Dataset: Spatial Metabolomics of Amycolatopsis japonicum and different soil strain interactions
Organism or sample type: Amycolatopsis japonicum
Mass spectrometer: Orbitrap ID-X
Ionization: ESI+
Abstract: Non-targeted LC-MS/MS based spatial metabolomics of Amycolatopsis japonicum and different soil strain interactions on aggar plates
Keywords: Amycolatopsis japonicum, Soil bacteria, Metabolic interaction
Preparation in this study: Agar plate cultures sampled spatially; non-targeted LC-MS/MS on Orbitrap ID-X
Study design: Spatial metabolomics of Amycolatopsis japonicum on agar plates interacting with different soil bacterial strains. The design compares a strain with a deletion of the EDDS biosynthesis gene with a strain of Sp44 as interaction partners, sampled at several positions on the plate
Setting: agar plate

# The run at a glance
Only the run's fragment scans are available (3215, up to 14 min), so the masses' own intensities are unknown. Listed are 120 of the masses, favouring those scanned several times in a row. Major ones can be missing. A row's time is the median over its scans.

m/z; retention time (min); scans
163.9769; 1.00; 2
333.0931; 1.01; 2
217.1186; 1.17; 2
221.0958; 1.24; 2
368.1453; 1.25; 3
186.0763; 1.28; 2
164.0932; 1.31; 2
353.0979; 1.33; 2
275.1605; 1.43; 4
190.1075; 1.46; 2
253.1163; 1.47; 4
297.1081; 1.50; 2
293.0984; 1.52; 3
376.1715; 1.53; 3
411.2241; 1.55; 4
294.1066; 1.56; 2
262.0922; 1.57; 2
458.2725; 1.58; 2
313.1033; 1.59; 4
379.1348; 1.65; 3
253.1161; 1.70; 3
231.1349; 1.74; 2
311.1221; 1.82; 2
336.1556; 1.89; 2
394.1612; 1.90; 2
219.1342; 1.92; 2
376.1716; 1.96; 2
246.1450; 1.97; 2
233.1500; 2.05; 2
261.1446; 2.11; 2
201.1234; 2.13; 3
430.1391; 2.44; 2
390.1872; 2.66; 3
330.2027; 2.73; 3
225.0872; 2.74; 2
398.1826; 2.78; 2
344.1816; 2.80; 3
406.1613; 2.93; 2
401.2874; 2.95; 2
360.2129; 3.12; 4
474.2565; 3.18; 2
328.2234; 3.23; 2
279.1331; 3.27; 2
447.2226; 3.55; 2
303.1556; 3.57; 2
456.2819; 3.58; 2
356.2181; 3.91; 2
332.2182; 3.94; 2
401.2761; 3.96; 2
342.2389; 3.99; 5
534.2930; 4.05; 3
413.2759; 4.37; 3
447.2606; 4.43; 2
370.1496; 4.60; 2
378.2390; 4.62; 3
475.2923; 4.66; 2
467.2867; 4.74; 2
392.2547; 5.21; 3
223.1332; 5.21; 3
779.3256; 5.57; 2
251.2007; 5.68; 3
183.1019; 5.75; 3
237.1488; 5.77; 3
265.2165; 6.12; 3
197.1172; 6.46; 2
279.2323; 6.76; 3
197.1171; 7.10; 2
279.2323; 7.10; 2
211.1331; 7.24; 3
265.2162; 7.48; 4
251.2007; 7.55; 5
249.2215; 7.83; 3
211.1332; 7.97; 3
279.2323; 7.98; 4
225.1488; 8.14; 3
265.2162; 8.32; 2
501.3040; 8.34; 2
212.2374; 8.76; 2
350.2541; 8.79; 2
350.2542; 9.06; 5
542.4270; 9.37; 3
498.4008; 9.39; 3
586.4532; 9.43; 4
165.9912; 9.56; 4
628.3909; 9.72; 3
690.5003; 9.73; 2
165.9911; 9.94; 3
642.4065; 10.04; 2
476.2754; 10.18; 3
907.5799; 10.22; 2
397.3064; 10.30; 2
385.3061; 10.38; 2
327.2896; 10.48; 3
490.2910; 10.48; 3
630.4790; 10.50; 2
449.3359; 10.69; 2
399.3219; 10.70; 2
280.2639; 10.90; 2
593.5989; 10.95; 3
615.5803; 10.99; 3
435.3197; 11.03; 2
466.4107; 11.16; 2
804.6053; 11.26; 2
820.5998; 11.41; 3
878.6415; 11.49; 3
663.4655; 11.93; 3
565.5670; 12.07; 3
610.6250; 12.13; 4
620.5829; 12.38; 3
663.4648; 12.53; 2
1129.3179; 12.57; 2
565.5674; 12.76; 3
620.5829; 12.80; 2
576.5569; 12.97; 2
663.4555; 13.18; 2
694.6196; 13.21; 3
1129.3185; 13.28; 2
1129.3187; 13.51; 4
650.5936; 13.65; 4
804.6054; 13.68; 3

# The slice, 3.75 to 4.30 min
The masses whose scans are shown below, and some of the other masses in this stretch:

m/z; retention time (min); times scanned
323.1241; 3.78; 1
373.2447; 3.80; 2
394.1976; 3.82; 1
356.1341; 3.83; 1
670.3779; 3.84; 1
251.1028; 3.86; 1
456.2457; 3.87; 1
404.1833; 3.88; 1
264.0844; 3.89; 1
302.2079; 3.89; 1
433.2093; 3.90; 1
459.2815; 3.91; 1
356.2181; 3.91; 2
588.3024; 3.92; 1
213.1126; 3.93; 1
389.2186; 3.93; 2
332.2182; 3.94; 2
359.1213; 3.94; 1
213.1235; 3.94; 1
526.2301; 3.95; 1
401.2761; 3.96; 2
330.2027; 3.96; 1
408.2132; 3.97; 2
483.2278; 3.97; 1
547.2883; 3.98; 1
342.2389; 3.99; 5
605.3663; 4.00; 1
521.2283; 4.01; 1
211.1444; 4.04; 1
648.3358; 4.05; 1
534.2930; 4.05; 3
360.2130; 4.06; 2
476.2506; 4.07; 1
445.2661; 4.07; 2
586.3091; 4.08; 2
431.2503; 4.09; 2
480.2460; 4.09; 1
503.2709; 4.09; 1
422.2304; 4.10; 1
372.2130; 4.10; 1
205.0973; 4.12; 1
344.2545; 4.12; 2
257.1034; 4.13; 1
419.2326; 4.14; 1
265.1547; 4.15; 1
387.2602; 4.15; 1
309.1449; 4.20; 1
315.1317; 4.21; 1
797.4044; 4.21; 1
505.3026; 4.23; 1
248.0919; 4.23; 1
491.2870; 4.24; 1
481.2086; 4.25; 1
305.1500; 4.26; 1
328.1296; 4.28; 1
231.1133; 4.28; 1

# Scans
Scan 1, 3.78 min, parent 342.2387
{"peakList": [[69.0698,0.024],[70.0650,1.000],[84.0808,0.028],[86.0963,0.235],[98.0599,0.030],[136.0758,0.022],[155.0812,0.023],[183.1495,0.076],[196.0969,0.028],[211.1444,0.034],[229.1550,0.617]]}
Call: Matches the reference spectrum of diprotin A. Formula C17H31N3O4, ion [M+H]+, structure CCC(C)C(N)C(=O)N1CCCC1C(=O)NC(C(=O)O)C(C)CC. Stereochemistry is not determined. Compound class: Carboxylic acids and derivatives.
Fragment ions: m/z 229.1550 C11H21N2O3+; m/z 211.1444 C11H19N2O2+; m/z 183.1495 C10H19N2O+; m/z 98.0599 C5H8NO+; m/z 86.0963 C5H12N+; m/z 70.0650 C4H8N+; m/z 69.0698 C5H9+

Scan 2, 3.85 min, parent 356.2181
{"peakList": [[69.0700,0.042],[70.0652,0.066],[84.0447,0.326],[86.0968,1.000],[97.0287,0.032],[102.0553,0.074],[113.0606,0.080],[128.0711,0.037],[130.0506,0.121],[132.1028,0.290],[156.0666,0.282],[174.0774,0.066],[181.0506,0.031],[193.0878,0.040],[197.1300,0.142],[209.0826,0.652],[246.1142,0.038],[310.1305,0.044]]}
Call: Tentative composition C17H30N3O5+.
Fragment ions: m/z 209.0826 C14H11NO+•; m/z 132.1028 C6H14NO2+; m/z 130.0506 C5H8NO3+; m/z 113.0606 C6H9O2+; m/z 102.0553 C4H8NO2+; m/z 86.0968 C5H12N+; m/z 84.0447 C4H6NO+; m/z 70.0652 C4H8N+; m/z 69.0700 C5H9+

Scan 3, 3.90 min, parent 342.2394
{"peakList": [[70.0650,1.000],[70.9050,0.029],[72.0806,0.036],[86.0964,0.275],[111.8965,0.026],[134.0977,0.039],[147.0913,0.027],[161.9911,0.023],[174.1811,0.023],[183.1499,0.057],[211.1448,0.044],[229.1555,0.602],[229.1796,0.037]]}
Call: [M+H]+, C17H31N3O4, CCC(C)C(N)C(=O)N1CCCC1C(=O)NC(C(=O)O)C(C)CC, diprotin A [level 2] No standard was run, so an isomer is possible. Belongs to Organic acids and derivatives > Carboxylic acids and derivatives.
Fragment ions: m/z 229.1555 C11H21N2O3+; m/z 211.1448 C11H19N2O2+; m/z 183.1499 C10H19N2O+; m/z 86.0964 C5H12N+; m/z 70.0650 C4H8N+

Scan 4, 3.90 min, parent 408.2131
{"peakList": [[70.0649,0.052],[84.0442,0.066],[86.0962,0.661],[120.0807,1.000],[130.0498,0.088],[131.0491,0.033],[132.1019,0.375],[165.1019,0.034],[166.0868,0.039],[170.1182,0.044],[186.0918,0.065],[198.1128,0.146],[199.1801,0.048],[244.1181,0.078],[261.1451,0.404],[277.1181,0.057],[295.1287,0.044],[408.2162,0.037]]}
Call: C20H30N3O6+; most likely C20H29N3O6 as [M+H]+. No structure assigned. Class: Carboxylic acids and derivatives.
Chance of each structure for C20H29N3O6 [M+H]+: CC(C)CC(NC(=O)CCC(NC(=O)C(N)Cc1ccccc1)C(=O)O)C(=O)O (in silico): 0.16; none of these: 0.84
Fragment ions: m/z 408.2162 C20H30N3O6+ (precursor); m/z 295.1287 C14H19N2O5+; m/z 277.1181 C14H17N2O4+; m/z 261.1451 C11H21N2O5+; m/z 244.1181 C11H18NO5+; m/z 199.1801 C11H23N2O+; m/z 198.1128 C10H16NO3+; m/z 186.0918 C12H12NO+; m/z 170.1182 C9H16NO2+; m/z 132.1019 C6H14NO2+; m/z 130.0498 C5H8NO3+; m/z 120.0807 C8H10N+; m/z 86.0962 C5H12N+; m/z 84.0442 C4H6NO+; m/z 70.0649 C4H8N+

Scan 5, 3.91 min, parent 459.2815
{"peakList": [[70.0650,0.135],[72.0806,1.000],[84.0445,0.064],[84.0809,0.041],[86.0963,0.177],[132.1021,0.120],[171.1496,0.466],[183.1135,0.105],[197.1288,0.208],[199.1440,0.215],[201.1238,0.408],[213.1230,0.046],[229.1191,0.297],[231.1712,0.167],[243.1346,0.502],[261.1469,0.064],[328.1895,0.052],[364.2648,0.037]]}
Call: C21H39N4O7+; most likely C21H38N4O7 as [M+H]+. No structure assigned.
Chance of each structure for C21H38N4O7 [M+H]+: CC(C)CC(NC(=O)C(CCC(=O)O)NC(=O)C(NC(=O)C(N)C(C)C)C(C)C)C(=O)O (in silico): 0.13; CCC(C)C(NC(=O)C(CCC(=O)O)NC(=O)C(NC(=O)C(N)C(C)C)C(C)C)C(=O)O (in silico): 0.03; none of these: 0.84
Fragment ions: m/z 328.1895 C20H26NO3+; m/z 243.1346 C11H19N2O4+; m/z 229.1191 C10H17N2O4+; m/z 213.1230 C10H17N2O3+; m/z 201.1238 C9H17N2O3+; m/z 199.1440 C10H19N2O2+; m/z 197.1288 C10H17N2O2+; m/z 183.1135 C9H15N2O2+; m/z 171.1496 C9H19N2O+; m/z 132.1021 C6H14NO2+; m/z 86.0963 C5H12N+; m/z 84.0809 C5H10N+; m/z 84.0445 C4H6NO+; m/z 72.0806 C4H10N+; m/z 70.0650 C4H8N+

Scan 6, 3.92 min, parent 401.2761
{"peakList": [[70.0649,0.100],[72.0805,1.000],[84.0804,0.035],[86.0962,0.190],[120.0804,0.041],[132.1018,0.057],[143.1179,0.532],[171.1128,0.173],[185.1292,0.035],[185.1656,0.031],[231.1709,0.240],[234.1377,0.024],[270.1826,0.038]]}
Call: C19H37N4O5+; most likely C19H36N4O5 as [M+H]+. No structure assigned.
Chance of each structure for C19H36N4O5 [M+H]+: CC(C)CC(NC(=O)C(NC(=O)C(C)NC(=O)C(N)C(C)C)C(C)C)C(=O)O (in silico): 0.14; CCC(C)C(NC(=O)C(NC(=O)C(C)NC(=O)C(N)C(C)C)C(C)C)C(=O)O: 0.11; none of these: 0.75
Fragment ions: m/z 231.1709 C11H23N2O3+; m/z 171.1128 C8H15N2O2+; m/z 143.1179 C7H15N2O+; m/z 132.1018 C6H14NO2+; m/z 120.0804 C8H10N+; m/z 86.0962 C5H12N+; m/z 72.0805 C4H10N+; m/z 70.0649 C4H8N+

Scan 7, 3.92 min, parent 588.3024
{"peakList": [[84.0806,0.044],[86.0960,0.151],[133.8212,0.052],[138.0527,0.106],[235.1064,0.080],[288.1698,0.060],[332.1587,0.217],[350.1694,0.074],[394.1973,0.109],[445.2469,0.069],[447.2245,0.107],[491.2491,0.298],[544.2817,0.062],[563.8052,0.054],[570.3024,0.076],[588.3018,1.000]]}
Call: Small ions: 86.0960 C5H12N+, 84.0806 C5H10N+. Formula: undetermined. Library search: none.

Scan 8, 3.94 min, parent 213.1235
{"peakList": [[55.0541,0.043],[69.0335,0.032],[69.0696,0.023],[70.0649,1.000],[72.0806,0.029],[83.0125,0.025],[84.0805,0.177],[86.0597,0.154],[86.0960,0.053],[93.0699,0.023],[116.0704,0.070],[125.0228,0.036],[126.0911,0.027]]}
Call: Composition C10H17N2O3+; not identified further. Class: Carboxylic acids and derivatives. Possibly formed in the source.
Fragment ions: m/z 116.0704 C5H10NO2+ (loss of C5H7NO); m/z 86.0960 C5H12N+; m/z 86.0597 C4H8NO+; m/z 84.0805 C5H10N+; m/z 70.0649 C4H8N+; m/z 55.0541 C4H7+

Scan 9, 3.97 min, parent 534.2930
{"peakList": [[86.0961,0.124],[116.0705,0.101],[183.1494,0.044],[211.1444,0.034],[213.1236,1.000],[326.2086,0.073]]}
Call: C26H40N5O7+; most likely C26H39N5O7 as [M+H]+. No structure assigned.
Fragment ions: m/z 213.1236 C10H17N2O3+; m/z 183.1494 C10H19N2O+; m/z 116.0705 C5H10NO2+; m/z 86.0961 C5H12N+

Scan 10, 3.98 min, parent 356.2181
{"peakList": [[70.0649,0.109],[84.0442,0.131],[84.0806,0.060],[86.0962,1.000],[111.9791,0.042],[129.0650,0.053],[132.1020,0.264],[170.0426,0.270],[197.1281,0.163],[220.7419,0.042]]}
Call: Composition C17H30N3O5+; not identified further.
Fragment ions: m/z 197.1281 C10H17N2O2+; m/z 132.1020 C6H14NO2+; m/z 129.0650 C5H9N2O2+; m/z 86.0962 C5H12N+; m/z 84.0806 C5H10N+; m/z 84.0442 C4H6NO+; m/z 70.0649 C4H8N+

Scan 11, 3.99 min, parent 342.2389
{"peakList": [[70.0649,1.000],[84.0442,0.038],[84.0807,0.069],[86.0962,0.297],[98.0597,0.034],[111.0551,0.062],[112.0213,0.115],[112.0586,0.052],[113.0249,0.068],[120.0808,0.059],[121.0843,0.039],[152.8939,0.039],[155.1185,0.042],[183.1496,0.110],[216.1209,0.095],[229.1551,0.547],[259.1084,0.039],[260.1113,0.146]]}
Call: [M+H]+ of C17H31N3O4. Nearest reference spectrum diprotin A, CCC(C)C(N)C(=O)N1CCCC1C(=O)NC(C(=O)O)C(C)CC; the fit is partial, so an isomer is as likely. (Organic acids and derivatives / Carboxylic acids and derivatives).
Fragment ions: m/z 229.1551 C11H21N2O3+; m/z 183.1496 C10H19N2O+; m/z 98.0597 C5H8NO+; m/z 86.0962 C5H12N+; m/z 70.0649 C4H8N+

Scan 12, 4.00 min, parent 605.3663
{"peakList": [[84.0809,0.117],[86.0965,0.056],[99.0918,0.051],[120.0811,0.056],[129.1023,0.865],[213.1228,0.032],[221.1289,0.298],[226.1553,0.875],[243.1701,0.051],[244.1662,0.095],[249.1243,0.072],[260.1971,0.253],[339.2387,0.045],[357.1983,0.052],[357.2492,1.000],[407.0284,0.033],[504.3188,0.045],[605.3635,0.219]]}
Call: Small ions: 129.1023 C6H13N2O+, 120.0811 C8H10N+, 99.0918 C5H11N2+, 86.0965 C5H12N+, 84.0809 C5H10N+. Ranked ion formulas (unconfirmed): C30H49N6O7+ 0.14. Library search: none.

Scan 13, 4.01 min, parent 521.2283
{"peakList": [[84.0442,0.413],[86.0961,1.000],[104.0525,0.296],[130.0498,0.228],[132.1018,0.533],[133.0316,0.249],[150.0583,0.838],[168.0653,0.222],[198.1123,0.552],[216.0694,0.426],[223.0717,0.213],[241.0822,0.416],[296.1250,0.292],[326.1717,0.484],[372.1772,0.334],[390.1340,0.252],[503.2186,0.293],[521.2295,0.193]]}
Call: C21H37N4O9S+; most likely C21H36N4O9S as [M+H]+. No structure assigned. A better scan would help confirm this.
Fragment ions: m/z 521.2295 C21H37N4O9S+ (precursor); m/z 503.2186 C21H35N4O8S+ (loss of H2O); m/z 372.1772 C16H26N3O7+; m/z 326.1717 C15H24N3O5+; m/z 241.0822 C10H13N2O5+; m/z 223.0717 C10H11N2O4+; m/z 216.0694 C9H14NO3S+; m/z 198.1123 C10H16NO3+; m/z 168.0653 C8H10NO3+; m/z 150.0583 C5H12NO2S+; m/z 133.0316 C5H9O2S+; m/z 132.1018 C6H14NO2+; m/z 130.0498 C5H8NO3+; m/z 104.0525 C4H10NS+; m/z 86.0961 C5H12N+; m/z 84.0442 C4H6NO+

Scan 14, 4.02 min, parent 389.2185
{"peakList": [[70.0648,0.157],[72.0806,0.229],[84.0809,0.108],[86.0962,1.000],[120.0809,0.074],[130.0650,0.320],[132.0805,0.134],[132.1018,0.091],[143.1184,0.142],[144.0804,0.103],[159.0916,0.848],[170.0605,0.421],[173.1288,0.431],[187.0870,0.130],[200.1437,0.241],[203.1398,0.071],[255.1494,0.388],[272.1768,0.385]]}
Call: [M+H]+ of C20H28N4O4; a weak lead is CCC(C)C(NC(=O)C(N)Cc1c[nH]c2ccccc12)C(=O)NC(C)C(=O)O or something close to it.
Fragment ions: m/z 272.1768 C18H24O2+•; m/z 255.1494 C16H19N2O+; m/z 203.1398 C9H19N2O3+; m/z 200.1437 C14H18N+; m/z 187.0870 C11H11N2O+; m/z 173.1288 C8H17N2O2+; m/z 170.0605 C11H8NO+; m/z 159.0916 C10H11N2+; m/z 144.0804 C10H10N+; m/z 143.1184 C7H15N2O+; m/z 132.1018 C6H14NO2+; m/z 132.0805 C9H10N+; m/z 130.0650 C9H8N+; m/z 120.0809 C8H10N+; m/z 86.0962 C5H12N+; m/z 84.0809 C5H10N+; m/z 72.0806 C4H10N+; m/z 70.0648 C4H8N+

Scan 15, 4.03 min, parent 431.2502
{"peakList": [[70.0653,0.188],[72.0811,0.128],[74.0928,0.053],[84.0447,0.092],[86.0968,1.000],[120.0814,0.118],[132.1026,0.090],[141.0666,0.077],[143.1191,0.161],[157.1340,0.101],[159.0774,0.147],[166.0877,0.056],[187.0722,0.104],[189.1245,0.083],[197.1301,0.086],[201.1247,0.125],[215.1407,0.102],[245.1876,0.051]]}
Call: C19H35N4O7+; most likely C19H34N4O7 as [M+H]+. No structure assigned.
Fragment ions: m/z 215.1407 C13H17N3+•; m/z 187.0722 C7H11N2O4+; m/z 157.1340 C8H17N2O+; m/z 141.0666 C6H9N2O2+; m/z 132.1026 C6H14NO2+; m/z 120.0814 C8H10N+; m/z 86.0968 C5H12N+; m/z 84.0447 C4H6NO+; m/z 72.0811 C4H10N+; m/z 70.0653 C4H8N+

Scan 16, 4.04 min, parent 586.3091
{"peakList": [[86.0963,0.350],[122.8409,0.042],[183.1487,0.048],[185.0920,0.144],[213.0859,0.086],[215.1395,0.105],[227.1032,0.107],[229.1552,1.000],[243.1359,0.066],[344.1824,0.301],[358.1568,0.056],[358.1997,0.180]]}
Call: C26H44N5O10+; most likely C26H43N5O10 as [M+H]+. No structure assigned. Class: Polypeptides.
Fragment ions: m/z 358.1568 C10H24N5O9+; m/z 229.1552 C11H21N2O3+; m/z 227.1032 C10H15N2O4+; m/z 215.1395 C10H19N2O3+; m/z 185.0920 C8H13N2O3+; m/z 183.1487 C10H19N2O+; m/z 86.0963 C5H12N+

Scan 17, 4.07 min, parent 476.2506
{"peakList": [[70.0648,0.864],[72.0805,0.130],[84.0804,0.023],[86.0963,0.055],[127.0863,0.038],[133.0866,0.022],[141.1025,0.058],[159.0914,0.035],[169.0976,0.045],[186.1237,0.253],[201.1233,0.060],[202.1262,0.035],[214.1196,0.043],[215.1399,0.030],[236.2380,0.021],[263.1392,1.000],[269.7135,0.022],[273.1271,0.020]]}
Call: C23H34N5O6+; most likely C23H33N5O6 as [M+H]+. No structure assigned.
Chance of each structure for C23H33N5O6 [M+H]+: CC(C)C(NC(=O)C(N)CC(N)=O)C(=O)N1CCCC1C(=O)NC(Cc1ccccc1)C(=O)O (in silico): 0.17; none of these: 0.83
Fragment ions: m/z 263.1392 C14H19N2O3+; m/z 201.1233 C9H17N2O3+; m/z 186.1237 C8H16N3O2+; m/z 169.0976 C8H13N2O2+; m/z 141.1025 C7H13N2O+; m/z 86.0963 C5H12N+; m/z 72.0805 C4H10N+; m/z 70.0648 C4H8N+

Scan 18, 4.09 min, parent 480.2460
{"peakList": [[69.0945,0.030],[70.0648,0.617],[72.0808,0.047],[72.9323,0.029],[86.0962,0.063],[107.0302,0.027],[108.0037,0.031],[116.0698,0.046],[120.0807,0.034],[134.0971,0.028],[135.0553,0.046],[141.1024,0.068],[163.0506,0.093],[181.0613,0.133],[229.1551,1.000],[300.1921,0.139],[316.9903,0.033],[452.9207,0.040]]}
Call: Small ions: 141.1024 C7H13N2O+, 86.0962 C5H12N+, 70.0648 C4H8N+. Ranked ion formulas (unconfirmed): C22H34N5O7+ 0.11. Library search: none.

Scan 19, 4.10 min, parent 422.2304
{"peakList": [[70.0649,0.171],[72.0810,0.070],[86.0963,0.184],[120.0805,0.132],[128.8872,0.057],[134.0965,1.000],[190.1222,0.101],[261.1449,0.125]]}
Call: Small ions: 134.0965 C9H12N+, 120.0805 C8H10N+, 86.0963 C5H12N+, 72.0810 C4H10N+, 70.0649 C4H8N+. Formula: undetermined. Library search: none.

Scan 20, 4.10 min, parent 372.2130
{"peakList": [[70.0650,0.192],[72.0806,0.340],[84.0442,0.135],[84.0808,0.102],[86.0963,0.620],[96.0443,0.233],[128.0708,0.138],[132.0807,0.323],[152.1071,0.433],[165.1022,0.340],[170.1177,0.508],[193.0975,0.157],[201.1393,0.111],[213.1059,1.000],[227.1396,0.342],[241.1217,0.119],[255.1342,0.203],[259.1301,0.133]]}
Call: Tentative composition C17H30N3O6+. A better scan would help confirm this.
Fragment ions: m/z 255.1342 C12H19N2O4+; m/z 241.1217 C16H17O2+; m/z 227.1396 C11H19N2O3+; m/z 201.1393 C13H17N2+; m/z 193.0975 C10H13N2O2+; m/z 170.1177 C9H16NO2+; m/z 165.1022 C9H13N2O+; m/z 152.1071 C9H14NO+; m/z 132.0807 C9H10N+; m/z 128.0708 C6H10NO2+; m/z 96.0443 C5H6NO+; m/z 86.0963 C5H12N+; m/z 84.0808 C5H10N+; m/z 84.0442 C4H6NO+; m/z 72.0806 C4H10N+; m/z 70.0650 C4H8N+

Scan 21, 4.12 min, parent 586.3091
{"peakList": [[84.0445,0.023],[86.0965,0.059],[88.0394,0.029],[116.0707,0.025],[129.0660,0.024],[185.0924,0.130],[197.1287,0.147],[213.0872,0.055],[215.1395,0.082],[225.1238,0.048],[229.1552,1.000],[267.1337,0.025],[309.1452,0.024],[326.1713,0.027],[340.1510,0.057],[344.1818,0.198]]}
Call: C26H44N5O10+; most likely C26H43N5O10 as [M+H]+. No structure assigned. Class: Polypeptides.
Fragment ions: m/z 344.1818 C15H26N3O6+; m/z 340.1510 C15H22N3O6+; m/z 229.1552 C11H21N2O3+; m/z 225.1238 C11H17N2O3+; m/z 215.1395 C10H19N2O3+; m/z 213.0872 C9H13N2O4+; m/z 197.1287 C10H17N2O2+; m/z 185.0924 C8H13N2O3+; m/z 86.0965 C5H12N+

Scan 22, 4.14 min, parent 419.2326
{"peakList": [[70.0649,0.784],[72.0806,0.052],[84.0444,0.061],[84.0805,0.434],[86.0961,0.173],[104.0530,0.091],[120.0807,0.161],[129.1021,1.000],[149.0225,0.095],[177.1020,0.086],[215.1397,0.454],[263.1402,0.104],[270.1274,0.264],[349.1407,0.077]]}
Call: Tentative composition C18H35N4O5S+. This spectrum alone may not be enough to confirm it.
Fragment ions: m/z 270.1274 C12H20N3O2S+; m/z 215.1397 C10H19N2O3+; m/z 177.1020 C10H13N2O+; m/z 149.0225 C8H5O3+; m/z 129.1021 C6H13N2O+; m/z 120.0807 C8H10N+; m/z 104.0530 C4H10NS+; m/z 86.0961 C5H12N+; m/z 84.0805 C5H10N+; m/z 84.0444 C4H6NO+; m/z 72.0806 C4H10N+; m/z 70.0649 C4H8N+

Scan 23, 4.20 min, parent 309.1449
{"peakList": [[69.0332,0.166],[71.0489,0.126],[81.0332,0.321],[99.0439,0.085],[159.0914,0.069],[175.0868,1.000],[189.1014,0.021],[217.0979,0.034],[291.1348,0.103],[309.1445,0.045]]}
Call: C15H21N2O5+; most likely C15H20N2O5 as [M+H]+. No structure assigned. Class: Diazanaphthalenes.
Chance of each structure for C15H20N2O5 [M+H]+: Cc1cc2ncc(=O)n(CC(O)C(O)C(O)CO)c2cc1C: 0.44; none of these: 0.56
Fragment ions: m/z 309.1445 C15H21N2O5+ (precursor); m/z 291.1348 C15H19N2O4+ (loss of H2O); m/z 175.0868 C10H11N2O+; m/z 159.0914 C10H11N2+; m/z 99.0439 C5H7O2+; m/z 81.0332 C5H5O+; m/z 71.0489 C4H7O+; m/z 69.0332 C4H5O+

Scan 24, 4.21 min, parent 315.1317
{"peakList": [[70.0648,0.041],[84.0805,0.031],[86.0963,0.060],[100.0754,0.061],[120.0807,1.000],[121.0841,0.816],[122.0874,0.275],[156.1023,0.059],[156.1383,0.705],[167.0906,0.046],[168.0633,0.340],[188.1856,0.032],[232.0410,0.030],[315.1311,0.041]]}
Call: Tentative composition C15H20N2NaO4+. This spectrum alone may not be enough to confirm it.
Fragment ions: m/z 315.1311 C15H20N2NaO4+ (precursor); m/z 168.0633 C6H11NNaO3+; m/z 156.1383 C9H18NO+; m/z 156.1023 C8H14NO2+; m/z 120.0807 C8H10N+; m/z 100.0754 C5H10NO+; m/z 86.0963 C5H12N+; m/z 70.0648 C4H8N+

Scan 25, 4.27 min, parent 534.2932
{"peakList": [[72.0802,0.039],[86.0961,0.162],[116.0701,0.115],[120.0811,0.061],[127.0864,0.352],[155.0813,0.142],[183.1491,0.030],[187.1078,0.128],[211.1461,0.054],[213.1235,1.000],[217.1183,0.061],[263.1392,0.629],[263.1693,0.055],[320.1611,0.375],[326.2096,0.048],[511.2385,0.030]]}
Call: Small ions: 155.0813 C7H11N2O2+, 127.0864 C6H11N2O+, 120.0811 C8H10N+, 116.0701 C5H10NO2+, 86.0961 C5H12N+. Ranked ion formulas (unconfirmed): C26H40N5O7+ 0.13. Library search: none.

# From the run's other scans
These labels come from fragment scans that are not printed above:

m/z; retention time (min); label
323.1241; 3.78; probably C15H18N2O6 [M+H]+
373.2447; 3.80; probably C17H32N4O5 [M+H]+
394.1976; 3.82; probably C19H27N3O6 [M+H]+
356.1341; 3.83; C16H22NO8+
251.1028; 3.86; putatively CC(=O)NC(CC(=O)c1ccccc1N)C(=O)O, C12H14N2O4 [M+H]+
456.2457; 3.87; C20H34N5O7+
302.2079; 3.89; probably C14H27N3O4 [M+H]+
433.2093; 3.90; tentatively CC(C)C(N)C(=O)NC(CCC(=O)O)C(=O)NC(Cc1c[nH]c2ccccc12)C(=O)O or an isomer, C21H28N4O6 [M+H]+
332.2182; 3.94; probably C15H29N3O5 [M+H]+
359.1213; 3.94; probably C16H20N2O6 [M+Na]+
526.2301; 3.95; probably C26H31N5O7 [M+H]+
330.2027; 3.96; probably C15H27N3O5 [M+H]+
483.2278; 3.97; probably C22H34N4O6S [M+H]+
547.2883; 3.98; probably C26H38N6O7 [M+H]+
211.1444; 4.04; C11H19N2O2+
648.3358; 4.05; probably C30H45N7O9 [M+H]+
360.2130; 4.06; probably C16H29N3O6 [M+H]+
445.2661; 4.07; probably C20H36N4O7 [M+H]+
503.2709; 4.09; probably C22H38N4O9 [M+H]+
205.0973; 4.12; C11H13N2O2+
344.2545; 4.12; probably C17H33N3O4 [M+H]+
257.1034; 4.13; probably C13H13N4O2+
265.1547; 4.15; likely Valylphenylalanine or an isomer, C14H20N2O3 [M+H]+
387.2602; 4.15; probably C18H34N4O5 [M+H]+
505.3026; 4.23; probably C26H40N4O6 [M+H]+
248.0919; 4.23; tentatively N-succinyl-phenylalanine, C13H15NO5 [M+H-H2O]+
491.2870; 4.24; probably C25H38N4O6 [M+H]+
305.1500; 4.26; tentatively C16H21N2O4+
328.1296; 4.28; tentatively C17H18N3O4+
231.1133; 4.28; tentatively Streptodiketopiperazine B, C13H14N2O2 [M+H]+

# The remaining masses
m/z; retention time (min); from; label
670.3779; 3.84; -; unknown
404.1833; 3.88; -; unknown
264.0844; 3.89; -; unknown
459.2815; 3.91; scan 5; probably C21H38N4O7 [M+H]+
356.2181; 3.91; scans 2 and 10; tentatively C17H30N3O5+
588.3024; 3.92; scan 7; unknown
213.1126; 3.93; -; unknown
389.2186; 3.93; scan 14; tentatively CCC(C)C(NC(=O)C(N)Cc1c[nH]c2ccccc12)C(=O)NC(C)C(=O)O or an isomer, C20H28N4O4 [M+H]+
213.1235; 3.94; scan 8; C10H17N2O3+
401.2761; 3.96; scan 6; probably C19H36N4O5 [M+H]+
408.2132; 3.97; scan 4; probably C20H29N3O6 [M+H]+
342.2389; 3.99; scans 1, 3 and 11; putatively diprotin A or an isomer, C17H31N3O4 [M+H]+
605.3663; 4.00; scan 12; unknown
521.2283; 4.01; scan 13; probably C21H36N4O9S [M+H]+
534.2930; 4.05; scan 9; probably C26H39N5O7 [M+H]+
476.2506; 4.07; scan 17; probably C23H33N5O6 [M+H]+
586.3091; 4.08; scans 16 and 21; probably C26H43N5O10 [M+H]+
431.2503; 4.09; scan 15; probably C19H34N4O7 [M+H]+
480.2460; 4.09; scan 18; unknown
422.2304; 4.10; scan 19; unknown
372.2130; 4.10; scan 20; tentatively C17H30N3O6+
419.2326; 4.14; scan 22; tentatively C18H35N4O5S+
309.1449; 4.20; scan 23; probably C15H20N2O5 [M+H]+
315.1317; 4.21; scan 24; tentatively C15H20N2NaO4+
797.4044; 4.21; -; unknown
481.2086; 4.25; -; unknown